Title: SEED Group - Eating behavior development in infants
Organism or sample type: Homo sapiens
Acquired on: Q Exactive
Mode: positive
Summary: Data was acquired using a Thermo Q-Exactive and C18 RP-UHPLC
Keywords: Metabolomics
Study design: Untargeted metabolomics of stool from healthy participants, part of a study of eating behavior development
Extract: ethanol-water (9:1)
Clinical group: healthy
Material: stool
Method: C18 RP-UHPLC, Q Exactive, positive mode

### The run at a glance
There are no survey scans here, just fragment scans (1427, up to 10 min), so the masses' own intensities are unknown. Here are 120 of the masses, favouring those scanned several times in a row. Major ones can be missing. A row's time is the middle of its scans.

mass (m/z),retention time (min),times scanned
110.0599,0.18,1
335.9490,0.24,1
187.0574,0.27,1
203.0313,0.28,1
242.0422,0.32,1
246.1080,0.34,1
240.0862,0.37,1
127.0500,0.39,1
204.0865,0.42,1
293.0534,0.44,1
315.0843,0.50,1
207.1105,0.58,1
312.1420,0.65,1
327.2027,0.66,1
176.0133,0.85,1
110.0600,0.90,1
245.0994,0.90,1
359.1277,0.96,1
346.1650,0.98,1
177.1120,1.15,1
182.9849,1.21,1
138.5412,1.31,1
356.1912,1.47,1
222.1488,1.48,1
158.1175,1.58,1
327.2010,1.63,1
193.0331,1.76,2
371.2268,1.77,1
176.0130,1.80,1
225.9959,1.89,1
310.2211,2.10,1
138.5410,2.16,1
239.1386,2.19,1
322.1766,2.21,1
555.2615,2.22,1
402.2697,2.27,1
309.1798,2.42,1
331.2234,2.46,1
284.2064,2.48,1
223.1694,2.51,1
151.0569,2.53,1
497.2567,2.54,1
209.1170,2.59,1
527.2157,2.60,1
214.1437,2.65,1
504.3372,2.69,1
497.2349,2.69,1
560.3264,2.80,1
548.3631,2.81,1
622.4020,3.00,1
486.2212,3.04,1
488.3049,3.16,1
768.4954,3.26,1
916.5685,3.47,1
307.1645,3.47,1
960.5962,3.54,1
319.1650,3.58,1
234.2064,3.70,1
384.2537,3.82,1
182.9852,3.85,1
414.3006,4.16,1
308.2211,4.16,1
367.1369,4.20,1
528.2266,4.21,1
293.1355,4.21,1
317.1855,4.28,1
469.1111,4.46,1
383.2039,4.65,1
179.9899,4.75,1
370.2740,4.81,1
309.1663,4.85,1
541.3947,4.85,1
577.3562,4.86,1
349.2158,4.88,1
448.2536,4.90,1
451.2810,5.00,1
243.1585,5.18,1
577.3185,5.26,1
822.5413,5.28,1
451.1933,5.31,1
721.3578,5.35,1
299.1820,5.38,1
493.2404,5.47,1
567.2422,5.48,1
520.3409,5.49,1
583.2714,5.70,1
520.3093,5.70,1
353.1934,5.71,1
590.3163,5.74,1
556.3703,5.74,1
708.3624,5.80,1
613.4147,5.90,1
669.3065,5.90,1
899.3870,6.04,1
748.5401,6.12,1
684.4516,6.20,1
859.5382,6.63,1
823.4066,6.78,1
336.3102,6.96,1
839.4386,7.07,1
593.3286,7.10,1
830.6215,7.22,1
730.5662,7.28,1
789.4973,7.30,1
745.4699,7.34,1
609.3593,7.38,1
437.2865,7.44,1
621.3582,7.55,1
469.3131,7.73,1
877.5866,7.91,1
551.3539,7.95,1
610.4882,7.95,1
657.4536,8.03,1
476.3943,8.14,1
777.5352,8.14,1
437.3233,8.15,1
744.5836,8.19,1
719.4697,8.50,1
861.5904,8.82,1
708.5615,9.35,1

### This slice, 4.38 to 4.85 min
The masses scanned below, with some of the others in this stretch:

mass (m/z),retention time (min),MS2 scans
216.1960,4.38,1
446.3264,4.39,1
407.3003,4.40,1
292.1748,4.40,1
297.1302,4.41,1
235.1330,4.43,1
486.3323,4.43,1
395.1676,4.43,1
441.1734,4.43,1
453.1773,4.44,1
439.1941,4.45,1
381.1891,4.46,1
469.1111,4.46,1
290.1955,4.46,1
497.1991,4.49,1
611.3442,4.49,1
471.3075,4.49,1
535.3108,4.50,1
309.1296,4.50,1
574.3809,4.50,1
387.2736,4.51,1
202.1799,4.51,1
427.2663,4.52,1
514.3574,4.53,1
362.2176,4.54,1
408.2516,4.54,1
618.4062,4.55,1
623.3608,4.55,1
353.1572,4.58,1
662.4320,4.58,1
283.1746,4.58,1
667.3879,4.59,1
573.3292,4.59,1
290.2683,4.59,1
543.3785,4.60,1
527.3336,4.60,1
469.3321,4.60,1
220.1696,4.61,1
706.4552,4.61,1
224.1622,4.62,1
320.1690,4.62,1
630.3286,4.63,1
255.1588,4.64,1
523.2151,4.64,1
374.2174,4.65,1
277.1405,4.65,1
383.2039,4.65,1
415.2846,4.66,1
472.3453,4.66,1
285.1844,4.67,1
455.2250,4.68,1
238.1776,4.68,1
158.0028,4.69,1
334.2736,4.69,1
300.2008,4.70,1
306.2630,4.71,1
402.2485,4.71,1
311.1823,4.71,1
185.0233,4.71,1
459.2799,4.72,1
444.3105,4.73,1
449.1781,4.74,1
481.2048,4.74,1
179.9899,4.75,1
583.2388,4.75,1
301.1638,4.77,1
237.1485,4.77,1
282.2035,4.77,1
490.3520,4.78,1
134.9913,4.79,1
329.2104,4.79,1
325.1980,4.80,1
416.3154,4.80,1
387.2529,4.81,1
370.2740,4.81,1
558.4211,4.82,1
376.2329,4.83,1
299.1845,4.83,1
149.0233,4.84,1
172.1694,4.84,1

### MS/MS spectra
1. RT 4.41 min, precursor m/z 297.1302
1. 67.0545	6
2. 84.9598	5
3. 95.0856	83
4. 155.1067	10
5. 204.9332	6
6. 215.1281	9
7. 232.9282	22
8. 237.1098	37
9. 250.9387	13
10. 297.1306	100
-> Ion C13H22NaO6+, likely [M+Na]+ of C13H22O6; structure open.
Assigned peaks: 67.0545 C5H7+; 95.0856 C7H11+; 155.1067 C9H15O2+; 215.1281 C11H19O4+ loss of C2H3NaO2; 237.1098 C11H18NaO4+ loss of C2H4O2; 297.1306 precursor
Ranked candidates for C13H22O6 [M+Na]+: 14% 2,2-bis(acetyloxymethyl)pentyl acetate, CCCC(COC(C)=O)(COC(C)=O)COC(C)=O; 6% 4,7-diacetyloxyheptyl acetate, CC(=O)OCCCC(CCCOC(C)=O)OC(C)=O; 6% (3,5-diacetyloxy-2,4-dimethylpentyl) acetate, CC(=O)OCC(C)C(OC(C)=O)C(C)COC(C)=O; 6% CCCCC(OC(C)=O)C(COC(C)=O)OC(C)=O (in silico); 68% other

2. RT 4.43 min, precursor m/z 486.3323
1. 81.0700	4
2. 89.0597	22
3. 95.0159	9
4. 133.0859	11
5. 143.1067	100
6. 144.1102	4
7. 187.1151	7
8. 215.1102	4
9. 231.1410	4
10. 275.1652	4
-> Fragments with one fitting formula: 143.1067 C8H15O2+, 89.0597 C4H9O2+. Possible markers: 89.0597 (polyethylene glycol unit). Formula: undetermined. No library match.

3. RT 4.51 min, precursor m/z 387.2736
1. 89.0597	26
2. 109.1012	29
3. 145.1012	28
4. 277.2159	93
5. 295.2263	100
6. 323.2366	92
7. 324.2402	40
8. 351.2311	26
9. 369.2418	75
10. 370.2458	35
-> Ion C21H39O6+, likely [M+H]+ of C21H38O6; structure open.
Assigned peaks: 109.1012 C8H13+; 145.1012 C11H13+; 277.2159 C18H29O2+; 295.2263 C18H31O3+ loss of C3H8O3

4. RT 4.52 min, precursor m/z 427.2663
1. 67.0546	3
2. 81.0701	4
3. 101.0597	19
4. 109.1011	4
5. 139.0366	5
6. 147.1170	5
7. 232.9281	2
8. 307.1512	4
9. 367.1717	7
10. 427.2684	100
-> Fragments with one fitting formula: 147.1170 C11H15+, 109.1011 C8H13+, 101.0597 C5H9O2+, 81.0701 C6H9+, 67.0546 C5H7+. Formula: undetermined. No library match.

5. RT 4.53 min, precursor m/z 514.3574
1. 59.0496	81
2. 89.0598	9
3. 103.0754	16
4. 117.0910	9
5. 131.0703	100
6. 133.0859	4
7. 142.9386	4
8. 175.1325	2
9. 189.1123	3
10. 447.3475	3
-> Ion C24H52NO10+, likely [M+NH4]+ of C24H48O10; structure open.
Assigned peaks: 59.0496 C3H7O+; 89.0598 C4H9O2+; 103.0754 C5H11O2+; 117.0910 C6H13O2+; 131.0703 C6H11O3+
Ranked candidates for C24H48O10 [M+NH4]+: 16% CC(O)COC(C)COC(C)COC(C)COC(C)COC(C)COC(C)COC(C)C(=O)O (in silico); 8% CC(O)COC(C)COC(C)COC(C)C(=O)OC(C)COC(C)COC(C)COC(C)CO; 4% CC(O)COC(C)COC(C)COC(C)COC(C)COC(C)COC(C)COCCC(=O)O; 72% other

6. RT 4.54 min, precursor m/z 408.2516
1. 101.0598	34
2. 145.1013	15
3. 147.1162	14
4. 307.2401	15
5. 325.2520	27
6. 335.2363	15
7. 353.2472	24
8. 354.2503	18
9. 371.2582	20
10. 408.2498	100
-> Best ion formula, uncertain: C24H35NNaO3+. Another ion of the same compound would help confirm this.
Assigned peaks: 101.0598 C5H9O2+; 145.1013 C11H13+; 147.1162 C11H15+; 325.2520 C23H33O+ loss of CH2NNaO2; 335.2363 C24H31O+; 353.2472 C24H33O2+ loss of H2NNaO; 371.2582 C24H35O3+ loss of NNa; 408.2498 precursor

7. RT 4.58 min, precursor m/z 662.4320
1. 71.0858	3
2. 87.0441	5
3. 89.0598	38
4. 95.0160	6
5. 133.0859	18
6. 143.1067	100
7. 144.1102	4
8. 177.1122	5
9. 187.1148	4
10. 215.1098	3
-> Likely CCCCCC(=O)OCCOCCOCCOCCOCCOCCOCCOCCOCCOCCOCCOCCO (C30H60O14, [M+NH4]+).
Assigned peaks: 87.0441 C4H7O2+; 89.0598 C4H9O2+ (*CCOCCO); 143.1067 C8H15O2+ (*CCOC(=O)CCCCC); 177.1122 C8H17O4+ (*CCOCCOCCOCCO)
Ranked candidates for C30H60O14 [M+NH4]+: 73% CCCCCC(=O)OCCOCCOCCOCCOCCOCCOCCOCCOCCOCCOCCOCCO; 27% other

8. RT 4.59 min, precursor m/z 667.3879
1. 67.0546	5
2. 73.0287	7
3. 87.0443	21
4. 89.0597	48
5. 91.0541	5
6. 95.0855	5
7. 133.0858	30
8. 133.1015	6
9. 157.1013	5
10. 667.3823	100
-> Appears at about the same time as scan 7, and together they fit one molecule, C30H60O14, as [M+NH4]+ there and [M+Na]+ here. Without that clue: Fragments with one fitting formula: 157.1013 C12H13+, 95.0855 C7H11+, 91.0541 C7H7+, 89.0597 C4H9O2+, 87.0443 C4H7O2+, 73.0287 C3H5O2+, 67.0546 C5H7+. Possible markers: 89.0597 (polyethylene glycol unit). Formula: undetermined. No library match.

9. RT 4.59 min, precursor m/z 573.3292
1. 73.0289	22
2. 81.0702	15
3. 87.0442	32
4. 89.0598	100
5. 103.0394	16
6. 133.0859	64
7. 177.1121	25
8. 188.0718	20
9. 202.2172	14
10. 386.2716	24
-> Fragments with one fitting formula: 103.0394 C4H7O3+, 89.0598 C4H9O2+, 87.0442 C4H7O2+, 81.0702 C6H9+, 73.0289 C3H5O2+. Possible markers: 89.0598 (polyethylene glycol unit). Formula: undetermined. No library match.

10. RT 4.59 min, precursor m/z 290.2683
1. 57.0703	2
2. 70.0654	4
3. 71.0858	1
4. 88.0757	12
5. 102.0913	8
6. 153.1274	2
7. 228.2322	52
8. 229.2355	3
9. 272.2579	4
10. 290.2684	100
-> Likely 2-[decyl-[2-(2-hydroxyethoxy)ethyl]amino]ethanol, CCCCCCCCCCN(CCO)CCOCCO or a close isomer (C16H35NO3, [M+H]+).
Assigned peaks: 57.0703 C4H9+; 70.0654 C4H8N+; 88.0757 C4H10NO+; 102.0913 C5H12NO+; 228.2322 C14H30NO+ loss of C2H6O2; 272.2579 C16H34NO2+ loss of H2O; 290.2684 precursor

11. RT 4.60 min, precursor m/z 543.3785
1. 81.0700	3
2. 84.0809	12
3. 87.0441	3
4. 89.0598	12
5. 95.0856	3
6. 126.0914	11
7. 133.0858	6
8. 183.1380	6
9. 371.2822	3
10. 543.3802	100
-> Best ion formula, uncertain: C32H51N2O5+.
Assigned peaks: 81.0700 C6H9+; 84.0809 C5H10N+; 87.0441 C4H7O2+; 95.0856 C7H11+; 126.0914 C7H12NO+; 183.1380 C11H19O2+; 371.2822 C24H37NO2+•; 543.3802 precursor

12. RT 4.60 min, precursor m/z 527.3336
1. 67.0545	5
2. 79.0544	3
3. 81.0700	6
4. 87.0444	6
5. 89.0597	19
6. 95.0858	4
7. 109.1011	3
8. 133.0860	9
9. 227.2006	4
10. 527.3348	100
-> Best ion formula, uncertain: C30H48NaO6+.
Assigned peaks: 67.0545 C5H7+; 79.0544 C6H7+; 81.0700 C6H9+; 87.0444 C4H7O2+; 95.0858 C7H11+; 109.1011 C8H13+; 227.2006 C14H27O2+; 527.3348 precursor

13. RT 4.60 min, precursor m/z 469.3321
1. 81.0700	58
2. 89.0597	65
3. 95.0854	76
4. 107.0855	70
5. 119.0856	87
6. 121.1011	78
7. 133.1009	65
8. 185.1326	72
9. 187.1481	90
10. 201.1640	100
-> Ion C30H45O4+, likely [M+H]+ of C30H44O4; structure open.
Assigned peaks: 81.0700 C6H9+; 95.0854 C7H11+; 107.0855 C8H11+; 119.0856 C9H11+; 121.1011 C9H13+; 185.1326 C14H17+; 187.1481 C14H19+; 201.1640 C15H21+
Ranked candidates for C30H44O4 [M+H]+: 8% CC1(C(=O)O)CCC2(C)CCC3(C)C(=C2C1)CC(=O)C1C2(C)CCC(=O)C(C)(C)C2CCC13C; 3% CC1(C)CCC23CCC4(C)C(CCC5C6(C)CC(=O)C(=O)C(C)(C)C6CCC54C)C2C1OC3=O; 89% other

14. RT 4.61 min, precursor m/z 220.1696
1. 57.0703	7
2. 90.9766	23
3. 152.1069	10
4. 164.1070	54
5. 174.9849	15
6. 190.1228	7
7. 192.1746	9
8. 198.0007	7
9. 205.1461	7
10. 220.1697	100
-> Ion C14H22NO+, likely [M+H]+ of C14H21NO; structure open.
Assigned peaks: 57.0703 C4H9+; 152.1069 C9H14NO+ loss of C5H8; 164.1070 C10H14NO+ loss of C4H8; 190.1228 C12H16NO+ loss of C2H6; 192.1746 C13H22N+ loss of CO; 205.1461 C13H19NO+•; 220.1697 precursor

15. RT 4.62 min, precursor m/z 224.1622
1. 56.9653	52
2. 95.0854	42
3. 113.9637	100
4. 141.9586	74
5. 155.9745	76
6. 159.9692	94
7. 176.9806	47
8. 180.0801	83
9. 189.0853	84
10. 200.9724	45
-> Best ion formula, uncertain: C11H23NNaO2+. Another ion of the same compound would help confirm this. Much of the strong signal is not assigned to this ion.

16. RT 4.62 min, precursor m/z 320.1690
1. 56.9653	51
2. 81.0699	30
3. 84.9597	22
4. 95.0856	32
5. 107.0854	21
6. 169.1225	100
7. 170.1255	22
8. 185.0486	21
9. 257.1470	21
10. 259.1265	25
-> Fragments with one fitting formula: 169.1225 C10H17O2+, 107.0854 C8H11+, 95.0856 C7H11+, 81.0699 C6H9+. Formula: undetermined. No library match.

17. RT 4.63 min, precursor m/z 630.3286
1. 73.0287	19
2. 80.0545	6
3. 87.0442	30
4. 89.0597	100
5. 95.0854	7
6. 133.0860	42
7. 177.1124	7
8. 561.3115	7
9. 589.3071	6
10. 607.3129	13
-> Fragments with one fitting formula: 95.0854 C7H11+, 89.0597 C4H9O2+, 87.0442 C4H7O2+, 73.0287 C3H5O2+. Possible markers: 89.0597 (polyethylene glycol unit). Formula: undetermined. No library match.

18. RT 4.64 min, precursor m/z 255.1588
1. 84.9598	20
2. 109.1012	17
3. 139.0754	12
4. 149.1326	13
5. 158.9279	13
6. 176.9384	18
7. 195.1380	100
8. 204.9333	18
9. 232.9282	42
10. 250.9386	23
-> Ion C14H23O4+, likely [M+H]+ of C14H22O4; structure open.
Assigned peaks: 109.1012 C8H13+; 139.0754 C8H11O2+; 149.1326 C11H17+; 195.1380 C12H19O2+ loss of C2H4O2

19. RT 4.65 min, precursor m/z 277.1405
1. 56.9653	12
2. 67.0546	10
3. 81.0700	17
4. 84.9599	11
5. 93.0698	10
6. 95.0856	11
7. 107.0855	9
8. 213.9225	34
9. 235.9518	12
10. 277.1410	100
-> Elutes with scan 18, and the two masses fit one molecule, C14H22O4, as [M+H]+ there and [M+Na]+ here. So this ion is probably C14H22NaO4+.
Assigned peaks: 67.0546 C5H7+; 81.0700 C6H9+; 93.0698 C7H9+; 95.0856 C7H11+; 107.0855 C8H11+; 277.1410 precursor

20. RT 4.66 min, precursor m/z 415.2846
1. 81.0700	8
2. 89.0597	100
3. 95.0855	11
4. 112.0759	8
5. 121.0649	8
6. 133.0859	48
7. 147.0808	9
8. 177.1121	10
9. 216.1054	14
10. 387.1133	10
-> Best ion formula, uncertain: C26H39O4+. A better scan would help confirm this.
Assigned peaks: 81.0700 C6H9+; 95.0855 C7H11+; 121.0649 C8H9O+; 147.0808 C10H11O+

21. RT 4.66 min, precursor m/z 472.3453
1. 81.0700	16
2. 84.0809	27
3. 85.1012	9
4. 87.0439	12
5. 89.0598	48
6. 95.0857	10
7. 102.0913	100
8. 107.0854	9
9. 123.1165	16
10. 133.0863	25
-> Fragments with one fitting formula: 123.1165 C9H15+, 107.0854 C8H11+, 102.0913 C5H12NO+, 95.0857 C7H11+, 89.0598 C4H9O2+, 87.0439 C4H7O2+, 85.1012 C6H13+, 84.0809 C5H10N+, 81.0700 C6H9+. Possible markers: 89.0598 (polyethylene glycol unit), 84.0809 (lysine or pipecolate immonium). Formula: undetermined. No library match.

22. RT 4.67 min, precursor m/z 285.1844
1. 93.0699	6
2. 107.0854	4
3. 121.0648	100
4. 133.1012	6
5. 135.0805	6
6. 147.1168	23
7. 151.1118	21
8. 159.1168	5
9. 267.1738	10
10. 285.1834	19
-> Neutral formula C19H24O2 ([M+H]+); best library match Androsta-1,4-Dien-3,17-Dione, SMILES CC12C=CC(=O)C=C1CCC1C2CCC2(C)C(=O)CCC12.
Assigned peaks: 93.0699 C7H9+; 107.0854 C8H11+; 121.0648 C8H9O+; 135.0805 C9H11O+; 147.1168 C11H15+; 151.1118 C10H15O+; 159.1168 C12H15+; 267.1738 C19H23O+ loss of H2O; 285.1834 precursor

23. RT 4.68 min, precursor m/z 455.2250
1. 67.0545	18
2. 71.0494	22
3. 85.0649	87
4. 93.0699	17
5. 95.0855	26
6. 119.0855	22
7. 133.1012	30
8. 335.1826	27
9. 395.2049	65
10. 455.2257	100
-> Ion C21H36NaO9+, likely [M+Na]+ of C21H36O9; structure open.
Assigned peaks: 67.0545 C5H7+; 71.0494 C4H7O+; 85.0649 C5H9O+; 93.0699 C7H9+; 95.0855 C7H11+; 119.0855 C9H11+; 335.1826 C17H28NaO5+; 395.2049 C19H32NaO7+ loss of C2H4O2; 455.2257 precursor

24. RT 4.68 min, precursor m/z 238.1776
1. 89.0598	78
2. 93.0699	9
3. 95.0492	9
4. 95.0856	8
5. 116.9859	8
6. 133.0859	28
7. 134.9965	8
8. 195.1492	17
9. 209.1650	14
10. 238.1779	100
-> Ion C12H25NNaO2+, likely [M+Na]+ of C12H25NO2; structure open. Another ion of the same compound would help confirm this.
Assigned peaks: 93.0699 C7H9+; 95.0492 C6H7O+; 95.0856 C7H11+; 238.1779 precursor

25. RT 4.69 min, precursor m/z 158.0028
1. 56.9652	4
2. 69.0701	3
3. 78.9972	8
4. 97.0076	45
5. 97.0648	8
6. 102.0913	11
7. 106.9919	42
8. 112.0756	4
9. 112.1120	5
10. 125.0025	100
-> Formula: undetermined. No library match.

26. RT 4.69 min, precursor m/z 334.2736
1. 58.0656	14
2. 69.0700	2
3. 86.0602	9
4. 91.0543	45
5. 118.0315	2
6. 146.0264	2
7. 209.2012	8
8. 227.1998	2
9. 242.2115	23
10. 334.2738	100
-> Ion C21H36NO2+, likely [M]+ of C21H36NO2; structure open. Likely class: Benzene and substituted derivatives.
Assigned peaks: 58.0656 C3H8N+; 69.0700 C5H9+; 86.0602 C4H8NO+; 91.0543 C7H7+; 227.1998 C14H27O2+; 242.2115 C14H28NO2+ loss of C7H8; 334.2738 precursor
Ranked candidates for C21H36NO2 [M]+: 20% C[N+](C)(CCCCCCCCCCCC(=O)O)Cc1ccccc1 (in silico); 80% other

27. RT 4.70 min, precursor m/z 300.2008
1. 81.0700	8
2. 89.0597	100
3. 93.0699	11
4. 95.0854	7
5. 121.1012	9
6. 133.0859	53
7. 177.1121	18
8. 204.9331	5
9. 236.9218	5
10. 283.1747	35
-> Likely Hexaethylene glycol, OCCOCCOCCOCCOCCOCCO (C12H26O7, [M+NH4]+).
Assigned peaks: 81.0700 C6H9+; 89.0597 C4H9O2+ (*CCOCCO); 93.0699 C7H9+; 95.0854 C7H11+; 121.1012 C9H13+; 283.1747 C12H27O7+ loss of NH3
Ranked candidates for C12H26O7 [M+NH4]+: 88% Hexaethylene glycol, OCCOCCOCCOCCOCCOCCO; 12% other

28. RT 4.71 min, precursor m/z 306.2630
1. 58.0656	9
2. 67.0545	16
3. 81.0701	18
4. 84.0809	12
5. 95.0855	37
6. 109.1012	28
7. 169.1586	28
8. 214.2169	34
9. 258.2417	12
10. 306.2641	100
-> Best ion formula, uncertain: C16H36NO4+. A better scan would help confirm this.
Assigned peaks: 58.0656 C3H8N+; 67.0545 C5H7+; 81.0701 C6H9+; 84.0809 C5H10N+; 95.0855 C7H11+; 109.1012 C8H13+; 214.2169 C13H28NO+ loss of C3H8O3; 258.2417 C15H32NO2+ loss of CH4O2; 306.2641 precursor
Ranked candidates for C16H35NO4 [M+H]+: 7% 3-[decyl(2,3-dihydroxypropyl)amino]propane-1,2-diol, CCCCCCCCCCN(CC(O)CO)CC(O)CO; 5% CCCCCCCCCC[N+]([O-])(CCO)CCOCCO (in silico); 88% other

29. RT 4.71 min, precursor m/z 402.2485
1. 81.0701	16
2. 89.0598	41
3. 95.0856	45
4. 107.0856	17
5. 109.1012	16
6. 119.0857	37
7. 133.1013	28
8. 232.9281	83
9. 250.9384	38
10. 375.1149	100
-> Best ion formula, uncertain: C20H36NO7+. A better scan would help confirm this.
Assigned peaks: 81.0701 C6H9+; 89.0598 C4H9O2+; 95.0856 C7H11+; 107.0856 C8H11+; 109.1012 C8H13+; 119.0857 C9H11+

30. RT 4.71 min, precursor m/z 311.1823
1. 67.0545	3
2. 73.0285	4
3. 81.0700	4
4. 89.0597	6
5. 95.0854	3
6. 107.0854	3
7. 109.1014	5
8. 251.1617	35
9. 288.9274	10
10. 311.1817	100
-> Ion C15H28NaO5+, likely [M+Na]+ of C15H28O5; structure open.
Assigned peaks: 67.0545 C5H7+; 73.0285 C3H5O2+; 81.0700 C6H9+; 89.0597 C4H9O2+; 95.0854 C7H11+; 107.0854 C8H11+; 109.1014 C8H13+; 251.1617 C13H24NaO3+ loss of C2H4O2; 311.1817 precursor

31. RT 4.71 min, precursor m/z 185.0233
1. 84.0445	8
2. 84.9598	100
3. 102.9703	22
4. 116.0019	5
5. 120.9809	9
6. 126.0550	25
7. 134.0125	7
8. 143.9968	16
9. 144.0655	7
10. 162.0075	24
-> Probably not a sample metabolite as such: calcium adduct ion, CaC5H9N2O3+.

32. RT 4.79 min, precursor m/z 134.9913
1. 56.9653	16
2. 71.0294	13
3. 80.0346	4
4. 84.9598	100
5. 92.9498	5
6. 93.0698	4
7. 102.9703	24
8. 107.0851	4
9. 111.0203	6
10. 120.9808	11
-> Likely inorganic or metal-containing ion. A better scan would help confirm this.

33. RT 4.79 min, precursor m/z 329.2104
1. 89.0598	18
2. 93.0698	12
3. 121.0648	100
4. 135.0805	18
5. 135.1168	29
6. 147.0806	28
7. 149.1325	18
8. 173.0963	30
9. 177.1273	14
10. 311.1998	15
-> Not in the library, but it fragments like Boldenone (CC12C=CC(=O)C=C1CCC1C2CCC2(C)C(O)CCC12) offset by +42.0106 = +C2H2O. So [M+H]+ of C21H28O3. Treat the relationship as a lead only.
Assigned peaks: 93.0698 C7H9+; 121.0648 C8H9O+; 135.0805 C9H11O+; 135.1168 C10H15+; 147.0806 C10H11O+; 149.1325 C11H17+; 173.0963 C12H13O+; 177.1273 C12H17O+; 311.1998 C21H27O2+ loss of H2O

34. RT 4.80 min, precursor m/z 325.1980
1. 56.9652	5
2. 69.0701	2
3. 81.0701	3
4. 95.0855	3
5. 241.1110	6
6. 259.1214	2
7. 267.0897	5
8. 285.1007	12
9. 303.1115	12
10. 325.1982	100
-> Best ion formula, uncertain: C16H30NaO5+. A better scan would help confirm this.

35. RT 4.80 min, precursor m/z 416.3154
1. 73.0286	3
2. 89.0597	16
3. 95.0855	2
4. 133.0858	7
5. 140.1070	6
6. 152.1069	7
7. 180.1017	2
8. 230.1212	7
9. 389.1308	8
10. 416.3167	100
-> Best ion formula, uncertain: C26H42NO3+.
Assigned peaks: 73.0286 C3H5O2+; 95.0855 C7H11+; 140.1070 C8H14NO+; 152.1069 C9H14NO+; 180.1017 C10H14NO2+; 416.3167 precursor

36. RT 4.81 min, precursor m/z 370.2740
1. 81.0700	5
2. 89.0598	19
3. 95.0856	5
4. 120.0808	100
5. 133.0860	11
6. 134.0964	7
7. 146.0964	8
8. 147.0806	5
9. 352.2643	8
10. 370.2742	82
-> Ion C24H36NO2+, likely [M+H]+ of C24H35NO2; structure open.
Assigned peaks: 81.0700 C6H9+; 95.0856 C7H11+; 120.0808 C8H10N+; 134.0964 C9H12N+; 146.0964 C10H12N+; 147.0806 C10H11O+; 352.2643 C24H34NO+ loss of H2O; 370.2742 precursor

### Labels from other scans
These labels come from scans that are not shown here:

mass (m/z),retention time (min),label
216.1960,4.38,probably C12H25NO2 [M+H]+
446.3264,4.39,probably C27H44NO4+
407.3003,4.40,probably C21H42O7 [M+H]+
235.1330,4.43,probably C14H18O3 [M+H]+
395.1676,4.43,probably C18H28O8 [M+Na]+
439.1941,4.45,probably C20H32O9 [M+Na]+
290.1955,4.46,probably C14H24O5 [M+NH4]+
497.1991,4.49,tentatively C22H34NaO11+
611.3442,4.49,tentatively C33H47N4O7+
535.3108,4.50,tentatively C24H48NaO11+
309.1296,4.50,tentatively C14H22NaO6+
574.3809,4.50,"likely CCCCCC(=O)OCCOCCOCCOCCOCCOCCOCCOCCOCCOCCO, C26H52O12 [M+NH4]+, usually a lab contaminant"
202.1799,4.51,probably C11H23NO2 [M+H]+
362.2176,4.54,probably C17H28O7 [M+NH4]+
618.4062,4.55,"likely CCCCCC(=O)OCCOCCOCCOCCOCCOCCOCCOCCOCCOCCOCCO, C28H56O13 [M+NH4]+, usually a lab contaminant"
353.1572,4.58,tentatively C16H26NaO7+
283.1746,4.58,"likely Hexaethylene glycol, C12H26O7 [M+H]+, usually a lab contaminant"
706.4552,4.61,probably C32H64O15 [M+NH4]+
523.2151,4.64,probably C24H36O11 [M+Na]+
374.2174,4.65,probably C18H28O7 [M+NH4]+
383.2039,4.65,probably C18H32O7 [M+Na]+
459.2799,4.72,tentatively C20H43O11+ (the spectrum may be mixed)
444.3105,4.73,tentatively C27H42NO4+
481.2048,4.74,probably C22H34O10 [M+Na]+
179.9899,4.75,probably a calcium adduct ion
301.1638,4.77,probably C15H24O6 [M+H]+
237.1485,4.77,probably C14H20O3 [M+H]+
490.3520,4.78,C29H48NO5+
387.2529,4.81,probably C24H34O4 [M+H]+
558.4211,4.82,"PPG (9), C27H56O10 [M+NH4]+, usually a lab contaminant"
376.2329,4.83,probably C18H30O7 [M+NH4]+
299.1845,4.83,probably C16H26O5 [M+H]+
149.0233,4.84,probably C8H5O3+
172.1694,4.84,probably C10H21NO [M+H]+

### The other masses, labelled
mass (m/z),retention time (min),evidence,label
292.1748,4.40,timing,probably [M+NH4]+ of the molecule that gives 297.1302 (C13H22O6)
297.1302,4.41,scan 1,probably C13H22O6 [M+Na]+
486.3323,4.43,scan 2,no label
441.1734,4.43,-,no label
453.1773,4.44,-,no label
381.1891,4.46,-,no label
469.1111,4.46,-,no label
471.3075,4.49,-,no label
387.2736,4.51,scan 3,probably C21H38O6 [M+H]+
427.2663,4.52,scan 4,no label
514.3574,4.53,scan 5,probably C24H48O10 [M+NH4]+
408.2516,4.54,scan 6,tentatively C24H35NNaO3+
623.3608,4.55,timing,"probably [M+Na]+ of the molecule that gives 618.4062 (likely CCCCCC(=O)OCCOCCOCCOCCOCCOCCOCCOCCOCCOCCOCCO), usually a lab contaminant"
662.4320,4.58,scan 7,"likely CCCCCC(=O)OCCOCCOCCOCCOCCOCCOCCOCCOCCOCCOCCOCCO, C30H60O14 [M+NH4]+, usually a lab contaminant"
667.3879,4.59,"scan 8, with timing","probably [M+Na]+ of the molecule that gives 662.4320 (C30H60O14), usually a lab contaminant"
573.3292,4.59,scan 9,no label
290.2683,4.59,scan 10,"likely 2-[decyl-[2-(2-hydroxyethoxy)ethyl]amino]ethanol or an isomer, C16H35NO3 [M+H]+, usually a lab contaminant"
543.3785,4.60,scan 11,tentatively C32H51N2O5+
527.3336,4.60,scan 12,tentatively C30H48NaO6+
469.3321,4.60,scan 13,probably C30H44O4 [M+H]+
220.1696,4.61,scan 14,probably C14H21NO [M+H]+
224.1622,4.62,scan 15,tentatively C11H23NNaO2+ (the spectrum may be mixed)
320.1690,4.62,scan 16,no label
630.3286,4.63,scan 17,no label
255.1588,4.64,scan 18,probably C14H22O4 [M+H]+
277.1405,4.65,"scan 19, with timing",probably [M+Na]+ of the molecule that gives 255.1588 (C14H22O4)
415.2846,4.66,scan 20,tentatively C26H39O4+
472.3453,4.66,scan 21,no label
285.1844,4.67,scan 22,"putatively Androsta-1,4-Dien-3,17-Dione, C19H24O2 [M+H]+"
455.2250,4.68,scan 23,probably C21H36O9 [M+Na]+
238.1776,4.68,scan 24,probably C12H25NO2 [M+Na]+
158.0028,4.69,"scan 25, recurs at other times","no label (perhaps background, or a peak's tail)"
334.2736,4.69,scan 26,probably C21H36NO2 [M]+
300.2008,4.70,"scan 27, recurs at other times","likely Hexaethylene glycol, C12H26O7 [M+NH4]+, usually a lab contaminant (perhaps background, or a peak's tail)"
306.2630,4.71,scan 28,tentatively C16H36NO4+
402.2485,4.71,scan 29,tentatively C20H36NO7+
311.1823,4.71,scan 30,probably C15H28O5 [M+Na]+
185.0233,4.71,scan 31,probably a calcium adduct ion
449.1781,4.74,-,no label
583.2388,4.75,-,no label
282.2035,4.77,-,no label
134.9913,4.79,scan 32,probably an inorganic or metal-containing ion
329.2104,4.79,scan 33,probably C21H28O3 [M+H]+
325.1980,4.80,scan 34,tentatively C16H30NaO5+
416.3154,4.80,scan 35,tentatively C26H42NO3+
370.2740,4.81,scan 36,probably C24H35NO2 [M+H]+

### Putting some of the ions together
- At 4.41 min, 2 masses probably come from one molecule, C13H22O6: 297.1302 [M+Na]+ and 292.1748 [M+NH4]+.
- At 4.55 min, 2 masses probably come from one molecule, likely CCCCCC(=O)OCCOCCOCCOCCOCCOCCOCCOCCOCCOCCOCCO (C28H56O13), usually a lab contaminant: 618.4062 [M+NH4]+ and 623.3608 [M+Na]+.
- At 4.58 min, 2 masses probably come from one molecule, likely CCCCCC(=O)OCCOCCOCCOCCOCCOCCOCCOCCOCCOCCOCCOCCO (C30H60O14), usually a lab contaminant: 662.4320 [M+NH4]+ and 667.3879 [M+Na]+.
- At 4.64 min, 2 masses probably come from one molecule, C14H22O4: 255.1588 [M+H]+ and 277.1405 [M+Na]+.